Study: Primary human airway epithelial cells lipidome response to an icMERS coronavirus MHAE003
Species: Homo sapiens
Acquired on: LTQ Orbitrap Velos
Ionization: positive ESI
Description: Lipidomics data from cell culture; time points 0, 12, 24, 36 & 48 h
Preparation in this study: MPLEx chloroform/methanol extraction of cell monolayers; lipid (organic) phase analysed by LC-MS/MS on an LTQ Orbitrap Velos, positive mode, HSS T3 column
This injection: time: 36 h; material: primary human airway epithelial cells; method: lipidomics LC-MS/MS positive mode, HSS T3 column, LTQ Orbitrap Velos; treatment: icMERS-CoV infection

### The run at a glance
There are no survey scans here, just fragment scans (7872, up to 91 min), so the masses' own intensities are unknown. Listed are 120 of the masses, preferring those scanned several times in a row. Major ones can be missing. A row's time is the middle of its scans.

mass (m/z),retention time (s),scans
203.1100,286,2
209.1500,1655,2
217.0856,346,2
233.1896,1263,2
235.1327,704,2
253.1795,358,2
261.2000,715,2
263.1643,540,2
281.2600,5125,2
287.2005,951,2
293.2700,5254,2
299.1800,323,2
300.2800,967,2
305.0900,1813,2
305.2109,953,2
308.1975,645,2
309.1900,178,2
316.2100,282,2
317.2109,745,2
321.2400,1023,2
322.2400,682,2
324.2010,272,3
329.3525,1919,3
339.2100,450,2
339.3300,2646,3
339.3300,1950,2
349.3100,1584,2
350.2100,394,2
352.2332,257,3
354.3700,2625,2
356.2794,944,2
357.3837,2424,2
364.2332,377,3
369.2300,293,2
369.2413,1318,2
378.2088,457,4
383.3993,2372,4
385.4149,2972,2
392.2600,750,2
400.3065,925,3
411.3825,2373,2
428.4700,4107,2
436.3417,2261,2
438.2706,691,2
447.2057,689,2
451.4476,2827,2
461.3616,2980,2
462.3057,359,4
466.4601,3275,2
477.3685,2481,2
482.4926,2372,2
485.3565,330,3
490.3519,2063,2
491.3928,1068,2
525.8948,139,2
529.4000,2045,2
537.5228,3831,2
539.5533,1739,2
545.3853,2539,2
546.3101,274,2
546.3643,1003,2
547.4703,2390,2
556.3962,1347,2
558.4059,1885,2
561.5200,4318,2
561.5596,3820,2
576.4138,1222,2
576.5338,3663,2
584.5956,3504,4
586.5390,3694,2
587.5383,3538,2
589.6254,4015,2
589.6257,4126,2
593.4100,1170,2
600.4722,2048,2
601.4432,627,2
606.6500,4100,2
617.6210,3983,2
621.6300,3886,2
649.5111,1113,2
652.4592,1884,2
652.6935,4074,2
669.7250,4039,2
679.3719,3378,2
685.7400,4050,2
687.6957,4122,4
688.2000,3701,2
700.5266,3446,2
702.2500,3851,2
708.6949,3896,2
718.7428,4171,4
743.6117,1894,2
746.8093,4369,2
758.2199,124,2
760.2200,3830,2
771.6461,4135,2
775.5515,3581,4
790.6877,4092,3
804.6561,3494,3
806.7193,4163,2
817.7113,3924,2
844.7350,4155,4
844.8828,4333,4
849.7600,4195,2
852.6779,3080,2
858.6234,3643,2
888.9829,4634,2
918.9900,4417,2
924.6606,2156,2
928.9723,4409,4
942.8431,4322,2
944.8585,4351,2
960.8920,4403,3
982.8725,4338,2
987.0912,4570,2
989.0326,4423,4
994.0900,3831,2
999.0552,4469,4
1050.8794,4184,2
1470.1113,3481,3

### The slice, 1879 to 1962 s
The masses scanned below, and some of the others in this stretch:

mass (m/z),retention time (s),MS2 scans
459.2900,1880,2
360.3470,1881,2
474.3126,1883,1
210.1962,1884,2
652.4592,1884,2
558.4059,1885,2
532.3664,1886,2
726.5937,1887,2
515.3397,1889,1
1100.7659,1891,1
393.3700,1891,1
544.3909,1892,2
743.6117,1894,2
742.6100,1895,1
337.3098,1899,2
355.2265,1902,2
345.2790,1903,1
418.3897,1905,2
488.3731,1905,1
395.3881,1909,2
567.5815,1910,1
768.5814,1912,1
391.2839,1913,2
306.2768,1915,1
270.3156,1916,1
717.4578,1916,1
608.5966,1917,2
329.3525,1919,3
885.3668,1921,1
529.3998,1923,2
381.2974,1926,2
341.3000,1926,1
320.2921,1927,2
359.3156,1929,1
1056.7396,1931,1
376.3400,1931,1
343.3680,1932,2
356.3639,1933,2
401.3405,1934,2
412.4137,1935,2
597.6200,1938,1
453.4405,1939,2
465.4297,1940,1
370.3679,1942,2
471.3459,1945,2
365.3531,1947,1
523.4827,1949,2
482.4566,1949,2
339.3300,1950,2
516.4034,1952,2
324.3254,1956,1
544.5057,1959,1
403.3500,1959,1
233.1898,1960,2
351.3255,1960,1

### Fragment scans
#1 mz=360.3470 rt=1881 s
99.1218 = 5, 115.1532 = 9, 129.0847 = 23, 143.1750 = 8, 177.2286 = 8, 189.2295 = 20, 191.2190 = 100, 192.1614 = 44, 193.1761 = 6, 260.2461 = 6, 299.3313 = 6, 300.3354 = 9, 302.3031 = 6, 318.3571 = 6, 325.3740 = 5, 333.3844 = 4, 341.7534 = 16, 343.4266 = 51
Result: Tentative composition C21H46NO3+. Some main peaks are unassigned, so the spectrum may be mixed.

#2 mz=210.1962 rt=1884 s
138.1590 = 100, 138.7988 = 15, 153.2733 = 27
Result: The ion is C12H24N3+. A better scan would help confirm this. Some main peaks are unassigned, so the spectrum may be mixed.

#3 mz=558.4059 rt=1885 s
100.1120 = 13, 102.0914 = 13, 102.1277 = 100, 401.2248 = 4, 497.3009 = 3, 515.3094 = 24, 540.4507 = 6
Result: Fragments with one fitting formula: 102.1277 C6H16N+, 100.1120 C6H14N+.

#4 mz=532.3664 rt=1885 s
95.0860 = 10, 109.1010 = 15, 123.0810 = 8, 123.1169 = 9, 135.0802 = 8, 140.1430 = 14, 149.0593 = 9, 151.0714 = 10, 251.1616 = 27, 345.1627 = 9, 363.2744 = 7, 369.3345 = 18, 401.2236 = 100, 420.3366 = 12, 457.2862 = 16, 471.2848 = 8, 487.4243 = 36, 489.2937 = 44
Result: Fragments with one fitting formula: 140.1430 C9H18N+, 123.1169 C9H15+, 123.0810 C8H11O+, 109.1010 C8H13+, 95.0860 C7H11+.

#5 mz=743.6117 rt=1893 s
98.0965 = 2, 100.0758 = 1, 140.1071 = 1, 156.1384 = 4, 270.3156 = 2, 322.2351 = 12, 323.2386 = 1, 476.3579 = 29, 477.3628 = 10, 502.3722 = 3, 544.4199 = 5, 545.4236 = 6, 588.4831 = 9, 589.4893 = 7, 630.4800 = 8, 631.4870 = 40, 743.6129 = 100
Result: Fragments with one fitting formula: 98.0965 C6H12N+. Ranked ion formulas (unconfirmed): C42H83N2O8+, score 0.20.

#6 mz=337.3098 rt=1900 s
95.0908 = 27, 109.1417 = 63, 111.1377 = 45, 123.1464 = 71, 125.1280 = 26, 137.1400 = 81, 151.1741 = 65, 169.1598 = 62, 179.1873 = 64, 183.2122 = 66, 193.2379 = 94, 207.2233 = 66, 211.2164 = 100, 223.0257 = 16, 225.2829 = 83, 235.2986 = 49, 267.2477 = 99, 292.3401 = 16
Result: The ion is C22H41O2+. A better scan would help confirm this. Some main peaks are unassigned, so the spectrum may be mixed.

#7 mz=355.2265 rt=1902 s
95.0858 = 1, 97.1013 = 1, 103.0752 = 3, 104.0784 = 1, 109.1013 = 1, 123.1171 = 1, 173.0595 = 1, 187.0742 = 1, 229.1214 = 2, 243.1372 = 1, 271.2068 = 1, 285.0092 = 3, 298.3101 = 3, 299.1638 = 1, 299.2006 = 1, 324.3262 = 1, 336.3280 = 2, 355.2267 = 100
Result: Tentative composition C23H31O3+.
Peak assignments:
95.0858 = C7H11+
97.1013 = C7H13+
103.0752 = C5H11O2+
109.1013 = C8H13+
123.1171 = C9H15+
173.0595 = C11H9O2+ (C12H22O lost)
187.0742 = C12H11O2+ (C11H20O lost)
229.1214 = C15H17O2+ (C8H14O lost)
243.1372 = C16H19O2+ (C7H12O lost)
271.2068 = C19H27O+ (C4H4O2 lost)
299.1638 = C19H23O3+ (C4H8 lost)
299.2006 = C20H27O2+ (C3H4O lost)
355.2267 = C23H31O3+ (precursor)

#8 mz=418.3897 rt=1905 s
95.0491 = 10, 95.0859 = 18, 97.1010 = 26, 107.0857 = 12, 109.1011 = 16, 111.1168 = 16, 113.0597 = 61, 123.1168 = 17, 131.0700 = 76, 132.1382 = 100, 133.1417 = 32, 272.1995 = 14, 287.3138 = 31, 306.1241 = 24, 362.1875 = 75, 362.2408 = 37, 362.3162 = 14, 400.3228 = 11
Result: Fragments with one fitting formula: 132.1382 C7H18NO+, 123.1168 C9H15+, 111.1168 C8H15+, 109.1011 C8H13+, 107.0857 C8H11+, 97.1010 C7H13+, 95.0859 C7H11+.

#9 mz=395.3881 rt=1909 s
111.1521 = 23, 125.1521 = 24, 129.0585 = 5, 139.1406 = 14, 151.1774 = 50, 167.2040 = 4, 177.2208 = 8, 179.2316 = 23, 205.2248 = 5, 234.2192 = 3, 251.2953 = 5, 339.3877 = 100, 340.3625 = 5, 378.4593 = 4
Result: The ion is C26H51O2+. A better scan would help confirm this. Some main peaks are unassigned, so the spectrum may be mixed.

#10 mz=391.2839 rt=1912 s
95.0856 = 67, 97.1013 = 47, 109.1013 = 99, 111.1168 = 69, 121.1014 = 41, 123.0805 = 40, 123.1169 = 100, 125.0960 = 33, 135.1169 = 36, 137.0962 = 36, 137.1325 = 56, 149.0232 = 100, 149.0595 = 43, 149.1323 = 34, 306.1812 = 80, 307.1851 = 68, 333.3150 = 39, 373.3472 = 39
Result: Tentative composition C24H39O4+.
Peak assignments:
95.0856 = C7H11+
97.1013 = C7H13+
109.1013 = C8H13+
111.1168 = C8H15+
121.1014 = C9H13+
123.0805 = C8H11O+
123.1169 = C9H15+
125.0960 = C8H13O+
135.1169 = C10H15+
137.0962 = C9H13O+
137.1325 = C10H17+
149.0232 = C8H5O3+
149.0595 = C9H9O2+
149.1323 = C11H17+
306.1812 = C18H26O4+•

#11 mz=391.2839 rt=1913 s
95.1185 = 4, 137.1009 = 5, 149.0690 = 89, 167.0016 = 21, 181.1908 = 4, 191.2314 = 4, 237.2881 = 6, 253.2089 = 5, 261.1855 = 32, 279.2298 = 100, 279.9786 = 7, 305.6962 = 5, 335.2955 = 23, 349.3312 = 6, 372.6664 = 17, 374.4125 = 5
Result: Tentative composition C24H39O4+.
Peak assignments:
261.1855 = C17H25O2+ (C7H14O2 lost)
279.2298 = C18H31O2+ (C6H8O2 lost)
335.2955 = C22H39O2+ (C2O2 lost)

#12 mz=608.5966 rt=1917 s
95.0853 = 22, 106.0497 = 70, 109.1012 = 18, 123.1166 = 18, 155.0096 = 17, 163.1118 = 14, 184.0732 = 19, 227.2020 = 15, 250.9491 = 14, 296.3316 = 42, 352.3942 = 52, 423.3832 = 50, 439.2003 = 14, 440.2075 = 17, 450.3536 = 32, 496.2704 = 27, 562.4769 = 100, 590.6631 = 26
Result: Tentative composition C39H78NO3+. A better scan would help confirm this.
Peak assignments:
95.0853 = C7H11+
106.0497 = C3H8NO3+
109.1012 = C8H13+
123.1166 = C9H15+
163.1118 = C11H15O+
227.2020 = C14H27O2+
296.3316 = C20H42N+
352.3942 = C24H50N+
423.3832 = C27H51O3+ (C12H27N lost)

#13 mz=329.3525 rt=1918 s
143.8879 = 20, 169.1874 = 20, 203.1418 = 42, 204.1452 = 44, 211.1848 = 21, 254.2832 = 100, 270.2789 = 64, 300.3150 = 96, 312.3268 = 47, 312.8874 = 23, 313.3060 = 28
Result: Tentative composition C20H45N2O+.
Peak assignments:
254.2832 = C17H36N+ (C3H9NO lost)
270.2789 = C17H36NO+ (C3H9N lost)
312.3268 = C20H42NO+ (NH3 lost)

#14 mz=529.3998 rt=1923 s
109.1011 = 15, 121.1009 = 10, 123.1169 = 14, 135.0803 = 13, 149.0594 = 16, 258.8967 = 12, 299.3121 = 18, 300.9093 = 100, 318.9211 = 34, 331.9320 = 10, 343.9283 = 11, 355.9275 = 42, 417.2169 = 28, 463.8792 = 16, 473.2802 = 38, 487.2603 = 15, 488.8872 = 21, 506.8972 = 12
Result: Fragments with one fitting formula: 123.1169 C9H15+, 121.1009 C9H13+, 109.1011 C8H13+.

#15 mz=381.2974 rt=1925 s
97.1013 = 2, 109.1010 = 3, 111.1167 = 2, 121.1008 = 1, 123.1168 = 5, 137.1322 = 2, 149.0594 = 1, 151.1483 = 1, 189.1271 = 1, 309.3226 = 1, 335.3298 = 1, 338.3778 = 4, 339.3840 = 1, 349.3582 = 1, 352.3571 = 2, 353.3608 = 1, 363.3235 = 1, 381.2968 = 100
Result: Tentative composition C21H42NaO4+.
Peak assignments:
97.1013 = C7H13+
109.1010 = C8H13+
111.1167 = C8H15+
121.1008 = C9H13+
123.1168 = C9H15+
137.1322 = C10H17+
151.1483 = C11H19+
381.2968 = C21H42NaO4+ (precursor)

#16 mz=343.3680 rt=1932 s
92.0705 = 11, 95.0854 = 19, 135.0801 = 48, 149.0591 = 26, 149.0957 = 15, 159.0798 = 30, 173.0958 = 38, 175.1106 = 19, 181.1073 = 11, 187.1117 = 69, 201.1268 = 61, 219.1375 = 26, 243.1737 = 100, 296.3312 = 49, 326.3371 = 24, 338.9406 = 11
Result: Fragments with one fitting formula: 95.0854 C7H11+, 92.0705 C3H10NO2+.

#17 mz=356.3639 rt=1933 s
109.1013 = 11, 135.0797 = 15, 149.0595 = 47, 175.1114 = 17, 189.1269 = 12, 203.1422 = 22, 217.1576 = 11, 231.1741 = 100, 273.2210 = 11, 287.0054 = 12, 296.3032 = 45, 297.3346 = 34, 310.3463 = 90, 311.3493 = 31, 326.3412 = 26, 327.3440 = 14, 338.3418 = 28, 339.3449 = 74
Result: Fragments with one fitting formula: 109.1013 C8H13+.

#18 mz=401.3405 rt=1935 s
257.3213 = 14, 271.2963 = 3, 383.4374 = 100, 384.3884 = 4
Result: The ion is C27H45O2+. A better scan would help confirm this. Some main peaks are unassigned, so the spectrum may be mixed.

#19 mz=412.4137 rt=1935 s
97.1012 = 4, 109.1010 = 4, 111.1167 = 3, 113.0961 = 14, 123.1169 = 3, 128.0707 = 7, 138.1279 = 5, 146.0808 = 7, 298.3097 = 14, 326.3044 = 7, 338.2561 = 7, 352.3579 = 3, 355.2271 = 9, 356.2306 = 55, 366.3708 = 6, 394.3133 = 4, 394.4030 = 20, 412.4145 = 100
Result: Tentative composition C26H54NO2+.

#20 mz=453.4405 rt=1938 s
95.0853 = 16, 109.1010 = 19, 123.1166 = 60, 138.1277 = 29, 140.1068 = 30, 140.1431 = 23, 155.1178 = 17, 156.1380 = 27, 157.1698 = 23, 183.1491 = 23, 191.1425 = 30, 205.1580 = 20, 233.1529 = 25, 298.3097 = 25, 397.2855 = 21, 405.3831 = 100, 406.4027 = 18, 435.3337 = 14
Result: Fragments with one fitting formula: 157.1698 C9H21N2+, 140.1431 C9H18N+, 138.1277 C9H16N+, 123.1166 C9H15+, 109.1010 C8H13+, 95.0853 C7H11+. Ranked ion formulas (unconfirmed): C28H57N2O2+, score 0.28.

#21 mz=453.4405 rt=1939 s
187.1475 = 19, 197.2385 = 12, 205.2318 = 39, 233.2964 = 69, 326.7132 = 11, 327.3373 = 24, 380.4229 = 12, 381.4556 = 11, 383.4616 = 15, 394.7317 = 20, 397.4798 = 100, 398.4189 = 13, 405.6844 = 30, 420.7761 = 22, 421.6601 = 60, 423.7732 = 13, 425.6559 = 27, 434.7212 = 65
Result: Tentative composition C28H57N2O2+. Another ion of the same compound would help confirm this. Some main peaks are unassigned, so the spectrum may be mixed.

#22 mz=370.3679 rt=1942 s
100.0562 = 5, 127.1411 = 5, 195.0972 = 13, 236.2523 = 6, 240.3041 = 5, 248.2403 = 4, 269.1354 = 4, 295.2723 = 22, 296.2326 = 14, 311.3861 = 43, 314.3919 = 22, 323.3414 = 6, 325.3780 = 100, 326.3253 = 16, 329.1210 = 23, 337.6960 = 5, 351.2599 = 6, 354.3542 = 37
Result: Tentative composition C23H48NO2+. A better scan would help confirm this. Some main peaks are unassigned, so the spectrum may be mixed.

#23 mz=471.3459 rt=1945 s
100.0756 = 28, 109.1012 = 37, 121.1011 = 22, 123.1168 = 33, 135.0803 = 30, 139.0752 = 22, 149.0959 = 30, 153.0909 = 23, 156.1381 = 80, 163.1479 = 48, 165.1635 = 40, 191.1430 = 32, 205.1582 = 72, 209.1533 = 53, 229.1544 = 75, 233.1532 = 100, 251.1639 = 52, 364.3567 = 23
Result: C30H47O4+; most likely C30H46O4 as [M+H]+. No structure assigned.
Ranked candidates for C30H46O4 [M+H]+:
enoxolone, CC1(C(=O)O)CCC2(C)CCC3(C)C(=CC(=O)C4C5(C)CCC(O)C(C)(C)C5CCC43C)C2C1 0.28
C=C1CCC(CC=C(C)CCC=C(CCC=C(C)C)C(=O)O)C(C)(C)C1CCC(C)=CC(=O)O 0.09
Obtusilin, CC1CCC2(C(=O)O)CCC3(C)C(=CC(=O)C4C5(C)CCC(O)C(C)(C)C5CCC43C)C2C1C 0.03
none of these 0.60
Peak assignments:
109.1012 = C8H13+
121.1011 = C9H13+
123.1168 = C9H15+
135.0803 = C9H11O+
139.0752 = C8H11O2+
149.0959 = C10H13O+
153.0909 = C9H13O2+
163.1479 = C12H19+
165.1635 = C12H21+
191.1430 = C13H19O+
205.1582 = C14H21O+
209.1533 = C13H21O2+
233.1532 = C15H21O2+
251.1639 = C15H23O3+

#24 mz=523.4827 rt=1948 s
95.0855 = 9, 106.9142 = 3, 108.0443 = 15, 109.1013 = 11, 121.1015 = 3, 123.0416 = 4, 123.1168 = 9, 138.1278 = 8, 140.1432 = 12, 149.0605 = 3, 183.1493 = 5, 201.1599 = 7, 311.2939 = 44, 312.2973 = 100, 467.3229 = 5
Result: Fragments with one fitting formula: 140.1432 C9H18N+, 138.1278 C9H16N+, 123.1168 C9H15+, 109.1013 C8H13+, 95.0855 C7H11+.

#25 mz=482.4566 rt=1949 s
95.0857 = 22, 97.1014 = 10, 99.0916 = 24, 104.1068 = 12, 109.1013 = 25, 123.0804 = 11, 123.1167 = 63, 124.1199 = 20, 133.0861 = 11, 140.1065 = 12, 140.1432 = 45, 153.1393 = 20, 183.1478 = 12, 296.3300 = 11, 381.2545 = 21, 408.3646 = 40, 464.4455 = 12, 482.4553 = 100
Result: Tentative composition C30H60NO3+. Another ion of the same compound would help confirm this.
Peak assignments:
95.0857 = C7H11+
97.1014 = C7H13+
109.1013 = C8H13+
123.0804 = C8H11O+
123.1167 = C9H15+
296.3300 = C20H42N+ (C10H18O3 lost)
464.4455 = C30H58NO2+ (H2O lost)
482.4553 = C30H60NO3+ (precursor)

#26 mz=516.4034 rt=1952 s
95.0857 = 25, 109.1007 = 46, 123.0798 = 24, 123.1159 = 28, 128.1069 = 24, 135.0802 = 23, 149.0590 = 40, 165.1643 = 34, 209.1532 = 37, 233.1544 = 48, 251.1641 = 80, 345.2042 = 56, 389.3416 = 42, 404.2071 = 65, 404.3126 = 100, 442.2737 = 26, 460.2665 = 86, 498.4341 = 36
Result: Fragments with one fitting formula: 165.1643 C12H21+, 109.1007 C8H13+, 95.0857 C7H11+.

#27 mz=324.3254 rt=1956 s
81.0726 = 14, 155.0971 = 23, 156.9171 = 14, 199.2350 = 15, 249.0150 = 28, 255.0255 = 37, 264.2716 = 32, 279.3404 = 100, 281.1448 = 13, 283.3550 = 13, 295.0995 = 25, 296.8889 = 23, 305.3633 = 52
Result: Tentative composition C21H42NO+. A better scan would help confirm this. Some main peaks are unassigned, so the spectrum may be mixed.

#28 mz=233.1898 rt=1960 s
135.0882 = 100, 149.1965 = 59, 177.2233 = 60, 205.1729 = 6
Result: The ion is C16H25O+. A better scan would help confirm this. Some main peaks are unassigned, so the spectrum may be mixed.

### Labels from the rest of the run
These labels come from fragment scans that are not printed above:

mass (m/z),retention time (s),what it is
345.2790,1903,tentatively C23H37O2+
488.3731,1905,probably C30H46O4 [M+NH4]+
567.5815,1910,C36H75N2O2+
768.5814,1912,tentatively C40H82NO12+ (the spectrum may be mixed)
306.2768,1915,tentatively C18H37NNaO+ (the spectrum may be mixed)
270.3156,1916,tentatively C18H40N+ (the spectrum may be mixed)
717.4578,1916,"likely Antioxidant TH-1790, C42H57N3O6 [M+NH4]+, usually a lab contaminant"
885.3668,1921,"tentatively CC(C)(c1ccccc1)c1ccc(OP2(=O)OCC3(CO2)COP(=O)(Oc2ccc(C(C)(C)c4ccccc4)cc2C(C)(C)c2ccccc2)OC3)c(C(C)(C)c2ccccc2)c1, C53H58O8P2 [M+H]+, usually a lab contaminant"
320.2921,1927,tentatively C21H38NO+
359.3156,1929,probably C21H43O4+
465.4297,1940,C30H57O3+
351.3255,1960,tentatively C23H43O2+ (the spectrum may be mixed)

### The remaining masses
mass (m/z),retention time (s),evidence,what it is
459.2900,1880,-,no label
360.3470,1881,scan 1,tentatively C21H46NO3+ (the spectrum may be mixed)
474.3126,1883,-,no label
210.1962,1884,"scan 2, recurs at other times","probably C12H24N3+ (the spectrum may be mixed) (perhaps background, or a peak's tail)"
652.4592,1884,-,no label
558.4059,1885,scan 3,no label
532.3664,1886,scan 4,no label
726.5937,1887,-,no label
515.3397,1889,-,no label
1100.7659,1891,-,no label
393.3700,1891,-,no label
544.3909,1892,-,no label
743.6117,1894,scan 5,no label
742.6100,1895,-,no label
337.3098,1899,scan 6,probably C22H41O2+ (the spectrum may be mixed)
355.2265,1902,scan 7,tentatively C23H31O3+
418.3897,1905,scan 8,no label
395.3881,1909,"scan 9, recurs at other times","probably C26H51O2+ (the spectrum may be mixed) (perhaps background, or a peak's tail)"
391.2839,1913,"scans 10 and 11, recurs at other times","tentatively C24H39O4+ (perhaps background, or a peak's tail)"
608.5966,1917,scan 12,tentatively C39H78NO3+
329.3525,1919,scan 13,tentatively C20H45N2O+
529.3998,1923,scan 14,no label
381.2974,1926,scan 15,tentatively C21H42NaO4+
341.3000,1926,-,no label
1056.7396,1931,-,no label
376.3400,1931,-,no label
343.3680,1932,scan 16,no label
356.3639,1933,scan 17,no label
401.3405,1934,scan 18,probably C27H45O2+ (the spectrum may be mixed)
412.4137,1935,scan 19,tentatively C26H54NO2+
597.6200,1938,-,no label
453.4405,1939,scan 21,tentatively C28H57N2O2+ (the spectrum may be mixed)
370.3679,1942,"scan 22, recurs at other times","tentatively C23H48NO2+ (the spectrum may be mixed) (perhaps background, or a peak's tail)"
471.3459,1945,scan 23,probably C30H46O4 [M+H]+
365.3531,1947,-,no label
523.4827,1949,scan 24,no label
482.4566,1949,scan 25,tentatively C30H60NO3+
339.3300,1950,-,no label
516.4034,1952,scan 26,no label
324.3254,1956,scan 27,tentatively C21H42NO+ (the spectrum may be mixed)
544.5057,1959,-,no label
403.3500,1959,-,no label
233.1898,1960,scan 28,probably C16H25O+ (the spectrum may be mixed)